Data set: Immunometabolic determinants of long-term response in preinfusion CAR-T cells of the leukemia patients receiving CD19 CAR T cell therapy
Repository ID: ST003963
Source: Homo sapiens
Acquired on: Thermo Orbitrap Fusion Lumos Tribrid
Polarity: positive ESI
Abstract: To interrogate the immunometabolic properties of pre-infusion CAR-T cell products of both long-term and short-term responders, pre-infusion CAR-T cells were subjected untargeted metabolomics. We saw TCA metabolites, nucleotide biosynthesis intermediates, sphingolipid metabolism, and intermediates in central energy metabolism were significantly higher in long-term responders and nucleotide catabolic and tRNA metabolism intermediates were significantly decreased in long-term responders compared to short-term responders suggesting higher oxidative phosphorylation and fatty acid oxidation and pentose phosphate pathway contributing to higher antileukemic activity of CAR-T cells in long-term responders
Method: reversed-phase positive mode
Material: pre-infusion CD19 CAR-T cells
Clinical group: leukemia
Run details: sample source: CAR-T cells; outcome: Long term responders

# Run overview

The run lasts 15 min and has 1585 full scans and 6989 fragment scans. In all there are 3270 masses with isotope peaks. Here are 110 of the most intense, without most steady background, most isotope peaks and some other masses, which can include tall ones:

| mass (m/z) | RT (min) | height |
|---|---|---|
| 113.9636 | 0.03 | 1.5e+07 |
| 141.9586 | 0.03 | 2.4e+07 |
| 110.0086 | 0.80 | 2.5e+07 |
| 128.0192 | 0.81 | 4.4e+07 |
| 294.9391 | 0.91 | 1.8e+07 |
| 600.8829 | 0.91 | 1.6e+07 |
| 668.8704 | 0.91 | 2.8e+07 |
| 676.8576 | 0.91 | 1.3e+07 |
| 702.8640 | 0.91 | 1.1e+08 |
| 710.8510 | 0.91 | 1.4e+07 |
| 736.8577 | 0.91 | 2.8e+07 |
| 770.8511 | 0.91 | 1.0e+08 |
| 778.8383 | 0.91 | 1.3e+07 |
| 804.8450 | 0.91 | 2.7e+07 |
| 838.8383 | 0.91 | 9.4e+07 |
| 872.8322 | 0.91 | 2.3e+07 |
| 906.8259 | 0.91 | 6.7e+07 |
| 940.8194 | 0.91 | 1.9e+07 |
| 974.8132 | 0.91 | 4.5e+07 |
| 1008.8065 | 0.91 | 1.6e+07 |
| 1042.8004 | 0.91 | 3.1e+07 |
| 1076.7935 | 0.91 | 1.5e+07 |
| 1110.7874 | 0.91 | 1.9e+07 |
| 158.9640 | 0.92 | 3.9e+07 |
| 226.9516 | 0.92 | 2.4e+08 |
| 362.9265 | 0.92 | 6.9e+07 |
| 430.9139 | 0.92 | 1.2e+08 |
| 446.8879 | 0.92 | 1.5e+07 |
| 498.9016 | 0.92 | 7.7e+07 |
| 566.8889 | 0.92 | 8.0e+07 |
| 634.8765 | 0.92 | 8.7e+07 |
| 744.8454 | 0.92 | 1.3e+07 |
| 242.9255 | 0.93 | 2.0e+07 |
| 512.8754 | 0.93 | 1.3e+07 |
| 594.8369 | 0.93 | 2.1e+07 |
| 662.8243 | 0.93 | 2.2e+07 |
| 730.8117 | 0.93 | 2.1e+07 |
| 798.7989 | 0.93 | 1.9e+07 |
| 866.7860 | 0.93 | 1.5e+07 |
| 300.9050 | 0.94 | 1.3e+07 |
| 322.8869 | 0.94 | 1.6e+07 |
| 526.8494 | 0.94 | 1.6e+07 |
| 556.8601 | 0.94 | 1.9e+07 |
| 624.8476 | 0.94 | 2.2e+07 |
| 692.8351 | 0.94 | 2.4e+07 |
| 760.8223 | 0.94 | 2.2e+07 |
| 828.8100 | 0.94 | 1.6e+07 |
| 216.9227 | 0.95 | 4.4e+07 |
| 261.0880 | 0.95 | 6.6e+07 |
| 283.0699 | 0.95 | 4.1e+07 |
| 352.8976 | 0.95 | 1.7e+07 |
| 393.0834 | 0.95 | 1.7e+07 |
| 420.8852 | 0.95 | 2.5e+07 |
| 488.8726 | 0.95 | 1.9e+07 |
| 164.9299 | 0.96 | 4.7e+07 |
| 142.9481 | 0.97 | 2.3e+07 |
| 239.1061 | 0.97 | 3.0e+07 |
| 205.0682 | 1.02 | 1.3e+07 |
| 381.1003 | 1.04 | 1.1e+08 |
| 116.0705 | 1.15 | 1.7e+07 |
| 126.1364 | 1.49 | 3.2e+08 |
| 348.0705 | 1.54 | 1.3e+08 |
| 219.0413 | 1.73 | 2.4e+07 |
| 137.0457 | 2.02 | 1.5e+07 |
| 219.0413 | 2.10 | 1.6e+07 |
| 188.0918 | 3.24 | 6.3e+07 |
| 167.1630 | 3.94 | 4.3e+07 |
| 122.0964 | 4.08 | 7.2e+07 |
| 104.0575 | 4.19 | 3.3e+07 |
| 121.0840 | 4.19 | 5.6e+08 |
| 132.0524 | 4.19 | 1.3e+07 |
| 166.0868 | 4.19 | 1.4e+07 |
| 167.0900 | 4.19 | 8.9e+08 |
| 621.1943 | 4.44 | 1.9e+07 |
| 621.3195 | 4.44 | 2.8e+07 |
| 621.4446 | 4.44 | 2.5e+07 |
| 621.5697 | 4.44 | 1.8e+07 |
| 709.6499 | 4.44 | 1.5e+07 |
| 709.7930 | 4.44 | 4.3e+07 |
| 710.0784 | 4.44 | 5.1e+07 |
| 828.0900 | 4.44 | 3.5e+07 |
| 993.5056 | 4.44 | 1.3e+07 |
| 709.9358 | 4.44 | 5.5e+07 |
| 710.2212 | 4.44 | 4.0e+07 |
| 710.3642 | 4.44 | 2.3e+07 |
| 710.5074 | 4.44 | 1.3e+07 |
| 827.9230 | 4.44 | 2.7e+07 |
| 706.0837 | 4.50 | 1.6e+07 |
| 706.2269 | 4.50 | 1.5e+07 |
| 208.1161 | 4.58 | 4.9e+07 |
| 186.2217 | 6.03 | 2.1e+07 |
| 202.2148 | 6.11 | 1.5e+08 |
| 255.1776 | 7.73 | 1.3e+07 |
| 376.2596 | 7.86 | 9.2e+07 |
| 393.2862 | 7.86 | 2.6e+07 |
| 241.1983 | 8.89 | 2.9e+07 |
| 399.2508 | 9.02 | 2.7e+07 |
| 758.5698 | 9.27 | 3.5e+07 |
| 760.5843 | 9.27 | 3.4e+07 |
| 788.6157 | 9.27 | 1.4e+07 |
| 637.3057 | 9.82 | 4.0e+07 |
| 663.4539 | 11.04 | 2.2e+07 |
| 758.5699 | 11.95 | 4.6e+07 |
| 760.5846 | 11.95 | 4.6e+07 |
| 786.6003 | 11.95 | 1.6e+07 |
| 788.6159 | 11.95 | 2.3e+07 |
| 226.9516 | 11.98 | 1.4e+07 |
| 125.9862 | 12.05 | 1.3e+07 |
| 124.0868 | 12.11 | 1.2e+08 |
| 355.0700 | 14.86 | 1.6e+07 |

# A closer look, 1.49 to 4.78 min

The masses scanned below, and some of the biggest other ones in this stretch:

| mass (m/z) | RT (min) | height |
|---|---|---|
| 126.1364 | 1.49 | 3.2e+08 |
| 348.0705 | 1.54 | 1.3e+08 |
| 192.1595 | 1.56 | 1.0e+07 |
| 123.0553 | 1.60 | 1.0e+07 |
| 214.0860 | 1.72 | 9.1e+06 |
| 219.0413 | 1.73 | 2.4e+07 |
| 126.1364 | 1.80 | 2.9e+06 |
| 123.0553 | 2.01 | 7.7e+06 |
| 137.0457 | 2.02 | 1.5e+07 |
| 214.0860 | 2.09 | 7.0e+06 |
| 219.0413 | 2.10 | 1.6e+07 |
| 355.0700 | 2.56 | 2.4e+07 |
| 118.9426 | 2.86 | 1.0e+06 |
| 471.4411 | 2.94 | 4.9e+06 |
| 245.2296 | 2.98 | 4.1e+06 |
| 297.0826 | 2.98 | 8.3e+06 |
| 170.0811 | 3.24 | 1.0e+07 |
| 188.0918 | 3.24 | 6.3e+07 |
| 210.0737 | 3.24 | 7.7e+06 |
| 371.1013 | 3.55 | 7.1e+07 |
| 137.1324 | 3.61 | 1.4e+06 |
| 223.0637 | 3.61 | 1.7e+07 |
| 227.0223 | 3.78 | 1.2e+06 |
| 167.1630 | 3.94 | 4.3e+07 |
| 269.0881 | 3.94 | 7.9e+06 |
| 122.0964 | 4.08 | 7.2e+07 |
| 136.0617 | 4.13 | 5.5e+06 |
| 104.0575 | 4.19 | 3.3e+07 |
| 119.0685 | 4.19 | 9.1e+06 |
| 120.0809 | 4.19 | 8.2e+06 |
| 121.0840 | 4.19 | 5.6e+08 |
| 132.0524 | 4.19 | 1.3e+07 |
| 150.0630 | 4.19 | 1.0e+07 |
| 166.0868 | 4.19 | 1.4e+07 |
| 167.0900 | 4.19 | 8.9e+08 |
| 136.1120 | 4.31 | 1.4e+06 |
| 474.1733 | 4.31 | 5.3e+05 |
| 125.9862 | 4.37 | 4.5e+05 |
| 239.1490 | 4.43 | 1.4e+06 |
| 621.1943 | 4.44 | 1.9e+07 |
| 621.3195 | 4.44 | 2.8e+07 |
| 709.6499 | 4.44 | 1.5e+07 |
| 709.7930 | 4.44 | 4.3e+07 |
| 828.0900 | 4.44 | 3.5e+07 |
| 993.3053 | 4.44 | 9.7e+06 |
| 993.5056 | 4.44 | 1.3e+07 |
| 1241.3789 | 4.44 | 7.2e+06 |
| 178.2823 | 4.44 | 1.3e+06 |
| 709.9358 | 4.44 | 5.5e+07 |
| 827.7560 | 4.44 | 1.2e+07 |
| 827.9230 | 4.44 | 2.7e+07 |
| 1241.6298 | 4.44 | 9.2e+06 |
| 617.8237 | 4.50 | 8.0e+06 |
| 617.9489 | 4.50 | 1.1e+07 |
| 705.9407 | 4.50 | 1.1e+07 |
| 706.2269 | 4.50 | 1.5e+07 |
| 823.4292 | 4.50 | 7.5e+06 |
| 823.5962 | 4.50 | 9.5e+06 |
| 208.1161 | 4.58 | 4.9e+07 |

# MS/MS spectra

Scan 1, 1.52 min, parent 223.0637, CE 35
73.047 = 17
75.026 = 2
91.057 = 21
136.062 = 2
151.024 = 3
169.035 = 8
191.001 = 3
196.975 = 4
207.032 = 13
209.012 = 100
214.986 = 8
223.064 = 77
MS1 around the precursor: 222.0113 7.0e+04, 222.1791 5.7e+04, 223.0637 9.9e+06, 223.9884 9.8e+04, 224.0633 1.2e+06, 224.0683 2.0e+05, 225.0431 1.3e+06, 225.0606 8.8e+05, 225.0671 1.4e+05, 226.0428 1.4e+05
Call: Likely metal adduct ion.

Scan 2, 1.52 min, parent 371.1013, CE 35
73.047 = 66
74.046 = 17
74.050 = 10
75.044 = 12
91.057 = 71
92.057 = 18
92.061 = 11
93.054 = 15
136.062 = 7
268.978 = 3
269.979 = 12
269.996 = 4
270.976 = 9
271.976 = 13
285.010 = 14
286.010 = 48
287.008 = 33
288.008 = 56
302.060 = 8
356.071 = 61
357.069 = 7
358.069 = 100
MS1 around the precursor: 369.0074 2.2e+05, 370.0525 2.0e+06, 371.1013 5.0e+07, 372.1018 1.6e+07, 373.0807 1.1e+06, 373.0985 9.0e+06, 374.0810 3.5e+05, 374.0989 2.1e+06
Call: Likely metal adduct ion.

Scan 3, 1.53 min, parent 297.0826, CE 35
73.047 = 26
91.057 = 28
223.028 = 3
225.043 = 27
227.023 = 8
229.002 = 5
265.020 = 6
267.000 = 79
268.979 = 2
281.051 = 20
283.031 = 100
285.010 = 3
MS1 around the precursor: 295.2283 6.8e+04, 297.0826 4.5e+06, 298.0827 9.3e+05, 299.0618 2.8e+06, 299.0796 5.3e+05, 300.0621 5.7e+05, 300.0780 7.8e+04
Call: Likely siloxane background ion.

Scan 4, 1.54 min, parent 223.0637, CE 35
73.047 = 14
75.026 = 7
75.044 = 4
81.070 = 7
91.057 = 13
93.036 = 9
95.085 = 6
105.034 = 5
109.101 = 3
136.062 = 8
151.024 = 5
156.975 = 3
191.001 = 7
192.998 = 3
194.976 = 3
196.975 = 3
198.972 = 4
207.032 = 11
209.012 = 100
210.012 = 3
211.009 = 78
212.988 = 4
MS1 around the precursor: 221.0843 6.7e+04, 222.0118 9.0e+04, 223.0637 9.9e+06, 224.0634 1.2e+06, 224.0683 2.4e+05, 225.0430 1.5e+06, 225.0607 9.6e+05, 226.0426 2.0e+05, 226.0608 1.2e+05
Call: By mass alone: 95.085 C7H11+, 81.070 C6H9+.

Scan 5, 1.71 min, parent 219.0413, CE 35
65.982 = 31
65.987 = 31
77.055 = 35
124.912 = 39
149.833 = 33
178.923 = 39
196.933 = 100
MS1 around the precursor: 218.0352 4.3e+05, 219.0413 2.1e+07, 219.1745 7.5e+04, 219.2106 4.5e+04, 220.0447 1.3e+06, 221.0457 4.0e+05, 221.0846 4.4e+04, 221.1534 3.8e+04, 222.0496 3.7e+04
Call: Likely inorganic or metal-containing ion.

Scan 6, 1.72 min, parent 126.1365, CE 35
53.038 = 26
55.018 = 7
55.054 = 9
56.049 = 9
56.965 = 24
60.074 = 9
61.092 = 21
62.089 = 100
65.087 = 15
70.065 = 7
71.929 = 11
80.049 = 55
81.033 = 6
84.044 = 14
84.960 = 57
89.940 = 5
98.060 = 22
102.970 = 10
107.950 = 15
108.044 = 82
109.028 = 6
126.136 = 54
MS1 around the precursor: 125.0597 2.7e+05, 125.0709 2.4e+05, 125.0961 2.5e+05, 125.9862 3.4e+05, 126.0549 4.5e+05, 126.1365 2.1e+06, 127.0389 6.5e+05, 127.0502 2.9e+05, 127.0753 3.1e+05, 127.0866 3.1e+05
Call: Unassigned.

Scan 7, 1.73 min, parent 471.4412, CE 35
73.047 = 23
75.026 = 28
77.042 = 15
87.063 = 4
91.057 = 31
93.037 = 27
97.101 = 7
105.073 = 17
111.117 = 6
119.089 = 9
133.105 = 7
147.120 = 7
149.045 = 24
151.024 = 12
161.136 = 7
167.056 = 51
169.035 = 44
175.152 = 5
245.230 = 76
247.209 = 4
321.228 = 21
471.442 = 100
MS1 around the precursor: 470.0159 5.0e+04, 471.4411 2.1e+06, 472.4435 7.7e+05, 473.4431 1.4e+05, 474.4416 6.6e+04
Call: By mass alone: 111.117 C8H15+, 97.101 C7H13+.

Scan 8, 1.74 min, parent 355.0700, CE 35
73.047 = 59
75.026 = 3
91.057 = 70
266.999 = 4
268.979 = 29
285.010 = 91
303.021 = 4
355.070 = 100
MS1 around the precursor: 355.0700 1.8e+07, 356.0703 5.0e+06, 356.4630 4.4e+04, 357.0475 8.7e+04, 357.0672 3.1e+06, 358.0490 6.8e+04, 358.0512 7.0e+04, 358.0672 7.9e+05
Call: Likely siloxane background ion.

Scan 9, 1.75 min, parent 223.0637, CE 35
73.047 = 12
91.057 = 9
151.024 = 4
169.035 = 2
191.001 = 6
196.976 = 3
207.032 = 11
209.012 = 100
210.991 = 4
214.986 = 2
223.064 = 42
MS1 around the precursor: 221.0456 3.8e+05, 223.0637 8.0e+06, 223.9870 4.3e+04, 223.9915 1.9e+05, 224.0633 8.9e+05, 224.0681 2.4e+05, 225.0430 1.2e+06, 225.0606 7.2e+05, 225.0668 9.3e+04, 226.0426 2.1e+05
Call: Likely metal adduct ion.

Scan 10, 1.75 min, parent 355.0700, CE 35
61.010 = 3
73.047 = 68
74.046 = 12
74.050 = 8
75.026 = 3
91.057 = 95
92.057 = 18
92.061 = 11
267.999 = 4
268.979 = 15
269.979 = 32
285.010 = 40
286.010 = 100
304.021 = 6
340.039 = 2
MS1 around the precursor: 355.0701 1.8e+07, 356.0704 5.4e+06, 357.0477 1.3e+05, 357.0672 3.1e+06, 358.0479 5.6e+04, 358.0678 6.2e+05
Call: Likely siloxane background ion. A better scan would help confirm this.

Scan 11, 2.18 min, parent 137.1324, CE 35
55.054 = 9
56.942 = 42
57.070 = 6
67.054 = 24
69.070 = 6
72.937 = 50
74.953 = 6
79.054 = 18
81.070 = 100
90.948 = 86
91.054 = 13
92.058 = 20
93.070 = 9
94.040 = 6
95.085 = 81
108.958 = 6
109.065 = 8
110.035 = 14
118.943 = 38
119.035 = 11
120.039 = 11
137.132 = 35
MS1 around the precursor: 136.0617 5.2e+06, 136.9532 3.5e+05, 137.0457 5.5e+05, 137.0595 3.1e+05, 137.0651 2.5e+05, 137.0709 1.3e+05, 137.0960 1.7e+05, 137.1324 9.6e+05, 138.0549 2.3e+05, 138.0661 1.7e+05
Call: Ion formula C10H17+; adduct and structure open. The spectrum may be mixed.

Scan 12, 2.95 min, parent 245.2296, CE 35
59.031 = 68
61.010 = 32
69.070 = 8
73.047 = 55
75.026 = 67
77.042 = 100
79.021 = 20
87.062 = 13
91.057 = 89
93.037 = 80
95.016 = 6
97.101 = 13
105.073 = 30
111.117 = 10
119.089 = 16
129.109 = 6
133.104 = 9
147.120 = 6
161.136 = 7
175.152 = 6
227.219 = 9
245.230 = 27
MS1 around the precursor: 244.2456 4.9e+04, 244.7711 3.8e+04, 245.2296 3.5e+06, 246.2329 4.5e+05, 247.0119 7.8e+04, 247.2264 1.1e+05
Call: Unassigned.

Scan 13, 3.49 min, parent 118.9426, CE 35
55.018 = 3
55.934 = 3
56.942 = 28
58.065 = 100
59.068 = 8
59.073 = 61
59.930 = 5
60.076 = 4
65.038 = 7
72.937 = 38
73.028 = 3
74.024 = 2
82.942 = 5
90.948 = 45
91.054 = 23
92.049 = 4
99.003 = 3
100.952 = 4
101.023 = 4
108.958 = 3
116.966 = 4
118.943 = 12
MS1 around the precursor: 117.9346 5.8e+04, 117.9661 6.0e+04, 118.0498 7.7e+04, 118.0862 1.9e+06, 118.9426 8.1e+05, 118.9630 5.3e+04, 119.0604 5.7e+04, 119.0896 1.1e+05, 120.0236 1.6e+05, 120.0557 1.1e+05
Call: Reads as iron adduct ion (FeCH3O3+). A better scan would help confirm this.

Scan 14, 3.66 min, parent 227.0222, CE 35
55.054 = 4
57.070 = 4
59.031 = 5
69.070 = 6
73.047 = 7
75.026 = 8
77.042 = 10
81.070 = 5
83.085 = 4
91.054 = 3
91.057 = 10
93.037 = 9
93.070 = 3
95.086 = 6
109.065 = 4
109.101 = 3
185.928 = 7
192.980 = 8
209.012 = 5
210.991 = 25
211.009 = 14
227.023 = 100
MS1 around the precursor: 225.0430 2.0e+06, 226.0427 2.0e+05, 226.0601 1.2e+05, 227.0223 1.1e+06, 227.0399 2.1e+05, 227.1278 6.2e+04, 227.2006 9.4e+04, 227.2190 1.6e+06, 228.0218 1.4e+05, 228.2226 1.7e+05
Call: By mass alone: 91.054 C7H7+, 69.070 C5H9+, 57.070 C4H9+, 55.054 C4H7+. The spectrum may be mixed.

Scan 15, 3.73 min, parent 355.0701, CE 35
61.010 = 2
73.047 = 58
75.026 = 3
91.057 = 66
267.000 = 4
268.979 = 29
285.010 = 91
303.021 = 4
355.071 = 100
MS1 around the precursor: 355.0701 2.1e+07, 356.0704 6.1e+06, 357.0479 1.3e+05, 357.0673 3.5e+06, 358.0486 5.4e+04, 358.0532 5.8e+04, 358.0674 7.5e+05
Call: Likely siloxane background ion.

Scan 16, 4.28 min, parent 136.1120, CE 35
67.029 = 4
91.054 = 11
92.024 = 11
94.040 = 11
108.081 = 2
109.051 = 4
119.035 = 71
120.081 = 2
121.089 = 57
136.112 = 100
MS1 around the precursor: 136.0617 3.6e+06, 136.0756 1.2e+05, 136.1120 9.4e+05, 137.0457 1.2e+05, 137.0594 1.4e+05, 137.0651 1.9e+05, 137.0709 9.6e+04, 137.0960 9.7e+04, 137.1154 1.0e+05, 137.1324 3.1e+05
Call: Ion formula C9H14N+; adduct and structure open. The spectrum may be mixed.

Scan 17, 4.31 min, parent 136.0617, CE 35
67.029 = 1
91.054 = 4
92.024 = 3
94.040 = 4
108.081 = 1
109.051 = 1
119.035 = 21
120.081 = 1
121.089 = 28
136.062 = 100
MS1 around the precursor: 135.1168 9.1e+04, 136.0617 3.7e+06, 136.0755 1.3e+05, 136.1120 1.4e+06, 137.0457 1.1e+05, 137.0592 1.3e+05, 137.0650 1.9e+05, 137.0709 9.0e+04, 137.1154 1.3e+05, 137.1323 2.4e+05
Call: Ion formula C5H6N5+; adduct and structure open.

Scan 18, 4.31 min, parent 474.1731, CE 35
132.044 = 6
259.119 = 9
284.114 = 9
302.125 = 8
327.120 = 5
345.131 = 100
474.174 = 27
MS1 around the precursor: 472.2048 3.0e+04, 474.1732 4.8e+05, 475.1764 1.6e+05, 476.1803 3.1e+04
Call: [M+H]+ of C20H23N7O7; best candidate, uncertain: Folinic acid, Nc1nc(=O)c2c([nH]1)NCC(CNc1ccc(C(=O)NC(CCC(=O)O)C(=O)O)cc1)N2C=O. Class: Carboxylic acids and derivatives.
Peak formulas, by exact mass: 132.044 = C8H6NO+ | 259.119 = C13H15N4O2+ | 284.114 = C14H14N5O2+ (loss of C6H10N2O5) | 302.125 = C14H16N5O3+ (loss of C6H8N2O4) | 327.120 = C15H15N6O3+ (loss of C5H9NO4) | 345.131 = C15H17N6O4+ (loss of C5H7NO3) | 474.174 = precursor
Candidates for C20H23N7O7 [M+H]+, with the chance of each: Folinic acid, Nc1nc(=O)c2c([nH]1)NCC(CNc1ccc(C(=O)NC(CCC(=O)O)C(=O)O)cc1)N2C=O, p=0.58 | CN1C(=O)c2nc(N)nc(=O)n2CC1CNc1ccc(C(=O)NC(CCC(=O)O)C(=O)O)cc1, p=0.15 | 10-Formyltetrahydrofolate, Nc1nc2c(c(=O)[nH]1)NC(CN(C=O)c1ccc(C(=O)NC(CCC(=O)O)C(=O)O)cc1)CN2, p=0.05 | Nc1nc(O)c2c(n1)NC(CNc1ccc(C(=O)NC(CCC(=O)O)C(=O)O)cc1)CN2C=O, p=0.05 | something else, p=0.17

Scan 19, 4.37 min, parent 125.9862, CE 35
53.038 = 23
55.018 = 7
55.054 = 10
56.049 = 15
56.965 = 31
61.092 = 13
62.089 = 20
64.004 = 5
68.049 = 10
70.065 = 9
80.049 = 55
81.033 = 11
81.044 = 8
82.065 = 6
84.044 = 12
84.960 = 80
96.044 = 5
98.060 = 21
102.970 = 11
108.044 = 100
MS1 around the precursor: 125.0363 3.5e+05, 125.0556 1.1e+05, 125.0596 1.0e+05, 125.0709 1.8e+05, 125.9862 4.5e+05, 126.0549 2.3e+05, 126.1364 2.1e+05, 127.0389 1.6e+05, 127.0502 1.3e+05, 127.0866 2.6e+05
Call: Not annotated. The spectrum may be mixed.

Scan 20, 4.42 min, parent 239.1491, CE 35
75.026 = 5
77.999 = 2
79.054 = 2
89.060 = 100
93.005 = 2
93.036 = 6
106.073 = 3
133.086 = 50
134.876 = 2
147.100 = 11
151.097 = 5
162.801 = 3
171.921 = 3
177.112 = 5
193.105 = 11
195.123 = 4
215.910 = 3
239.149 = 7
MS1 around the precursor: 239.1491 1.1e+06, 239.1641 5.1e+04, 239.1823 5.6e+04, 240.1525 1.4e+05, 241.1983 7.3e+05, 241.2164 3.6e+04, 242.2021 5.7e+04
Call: [M+H]+ of C10H22O6, probably pentaethylene glycol, OCCOCCOCCOCCOCCO. Class: Organooxygen compounds.
Peak formulas, by exact mass: 89.060 = C4H9O2+ (*CCOCCO) | 133.086 = C6H13O3+ (*CCOCCOCCO) | 151.097 = C6H15O4+ (*OCCOCCOCCO) | 177.112 = C8H17O4+ (*CCOCCOCCOCCO) | 239.149 = precursor
Candidates for C10H22O6 [M+H]+, with the chance of each: pentaethylene glycol, OCCOCCOCCOCCOCCO, p=0.87 | something else, p=0.13

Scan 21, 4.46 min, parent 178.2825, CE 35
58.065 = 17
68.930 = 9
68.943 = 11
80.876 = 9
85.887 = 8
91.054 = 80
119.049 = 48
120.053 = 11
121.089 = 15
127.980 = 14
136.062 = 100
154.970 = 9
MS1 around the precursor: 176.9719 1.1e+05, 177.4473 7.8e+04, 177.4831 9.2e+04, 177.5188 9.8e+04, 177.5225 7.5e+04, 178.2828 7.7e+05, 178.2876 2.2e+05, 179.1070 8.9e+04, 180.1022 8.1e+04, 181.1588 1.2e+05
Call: Unknown.

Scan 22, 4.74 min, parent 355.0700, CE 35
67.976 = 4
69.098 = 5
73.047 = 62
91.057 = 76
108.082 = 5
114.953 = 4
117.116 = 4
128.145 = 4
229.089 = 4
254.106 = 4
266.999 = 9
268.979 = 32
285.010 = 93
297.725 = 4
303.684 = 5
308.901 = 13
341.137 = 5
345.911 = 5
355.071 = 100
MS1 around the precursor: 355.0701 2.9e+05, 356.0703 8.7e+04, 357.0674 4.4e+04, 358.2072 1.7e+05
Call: Likely siloxane background ion.

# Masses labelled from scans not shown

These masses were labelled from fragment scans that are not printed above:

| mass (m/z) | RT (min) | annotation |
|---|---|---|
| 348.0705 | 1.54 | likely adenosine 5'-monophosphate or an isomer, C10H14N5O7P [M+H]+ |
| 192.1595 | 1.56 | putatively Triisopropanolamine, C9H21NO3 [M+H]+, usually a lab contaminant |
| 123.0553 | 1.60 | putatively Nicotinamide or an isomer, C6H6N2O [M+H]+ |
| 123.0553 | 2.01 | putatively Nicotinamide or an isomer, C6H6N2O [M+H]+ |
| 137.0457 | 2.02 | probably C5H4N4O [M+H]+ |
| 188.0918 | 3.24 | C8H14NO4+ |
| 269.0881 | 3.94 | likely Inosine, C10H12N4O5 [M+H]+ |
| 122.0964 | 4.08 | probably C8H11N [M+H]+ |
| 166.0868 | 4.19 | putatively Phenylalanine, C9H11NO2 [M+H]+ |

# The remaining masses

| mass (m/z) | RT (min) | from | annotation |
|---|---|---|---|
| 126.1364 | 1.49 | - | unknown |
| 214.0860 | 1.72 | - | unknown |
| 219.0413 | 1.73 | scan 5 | probably an inorganic or metal-containing ion |
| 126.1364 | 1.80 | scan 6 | unknown |
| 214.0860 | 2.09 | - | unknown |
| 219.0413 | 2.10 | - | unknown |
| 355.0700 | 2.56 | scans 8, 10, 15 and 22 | probably a siloxane background ion |
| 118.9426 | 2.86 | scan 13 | probably an iron adduct ion |
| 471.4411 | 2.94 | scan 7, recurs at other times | unknown (perhaps background, or a peak's tail) |
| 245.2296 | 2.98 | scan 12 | unknown |
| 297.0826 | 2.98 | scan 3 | probably a siloxane background ion |
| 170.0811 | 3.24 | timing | probably [M+H-H2O]+ of the molecule that gives 188.0918 (C8H13NO4) |
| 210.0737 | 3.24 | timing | probably [M+Na]+ of the molecule that gives 188.0918 (C8H13NO4) |
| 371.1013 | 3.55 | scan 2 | probably a metal adduct ion |
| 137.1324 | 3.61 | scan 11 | probably C10H17+ (the spectrum may be mixed) |
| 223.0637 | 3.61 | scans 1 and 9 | probably a metal adduct ion |
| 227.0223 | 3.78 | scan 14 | unknown |
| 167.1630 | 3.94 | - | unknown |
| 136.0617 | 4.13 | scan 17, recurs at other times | probably C5H6N5+ (perhaps background, or a peak's tail) |
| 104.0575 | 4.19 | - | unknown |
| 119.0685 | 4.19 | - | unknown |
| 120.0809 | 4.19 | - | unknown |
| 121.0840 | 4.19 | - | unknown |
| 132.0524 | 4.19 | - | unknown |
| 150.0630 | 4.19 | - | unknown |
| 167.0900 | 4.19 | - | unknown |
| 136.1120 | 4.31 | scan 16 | probably C9H14N+ (the spectrum may be mixed) |
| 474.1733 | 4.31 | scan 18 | tentatively Folinic acid, C20H23N7O7 [M+H]+ |
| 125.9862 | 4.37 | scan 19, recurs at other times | unknown (perhaps background, or a peak's tail) |
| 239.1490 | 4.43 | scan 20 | likely pentaethylene glycol, C10H22O6 [M+H]+, usually a lab contaminant |
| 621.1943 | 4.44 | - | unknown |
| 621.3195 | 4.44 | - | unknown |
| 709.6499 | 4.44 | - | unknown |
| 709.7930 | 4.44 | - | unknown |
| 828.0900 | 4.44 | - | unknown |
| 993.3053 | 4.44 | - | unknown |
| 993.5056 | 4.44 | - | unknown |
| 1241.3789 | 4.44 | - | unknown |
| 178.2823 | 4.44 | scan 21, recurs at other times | unknown (perhaps background, or a peak's tail) |
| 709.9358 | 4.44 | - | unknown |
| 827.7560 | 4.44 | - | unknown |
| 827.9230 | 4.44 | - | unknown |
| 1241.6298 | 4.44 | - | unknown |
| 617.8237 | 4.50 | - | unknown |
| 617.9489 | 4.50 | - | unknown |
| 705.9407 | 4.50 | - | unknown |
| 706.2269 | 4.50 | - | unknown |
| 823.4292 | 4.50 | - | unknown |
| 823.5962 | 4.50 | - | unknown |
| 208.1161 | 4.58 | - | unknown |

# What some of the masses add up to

- At 3.24 min, 3 masses probably come from one molecule, C8H13NO4: 188.0918 [M+H]+, 210.0737 [M+Na]+ and 170.0811 [M+H-H2O]+.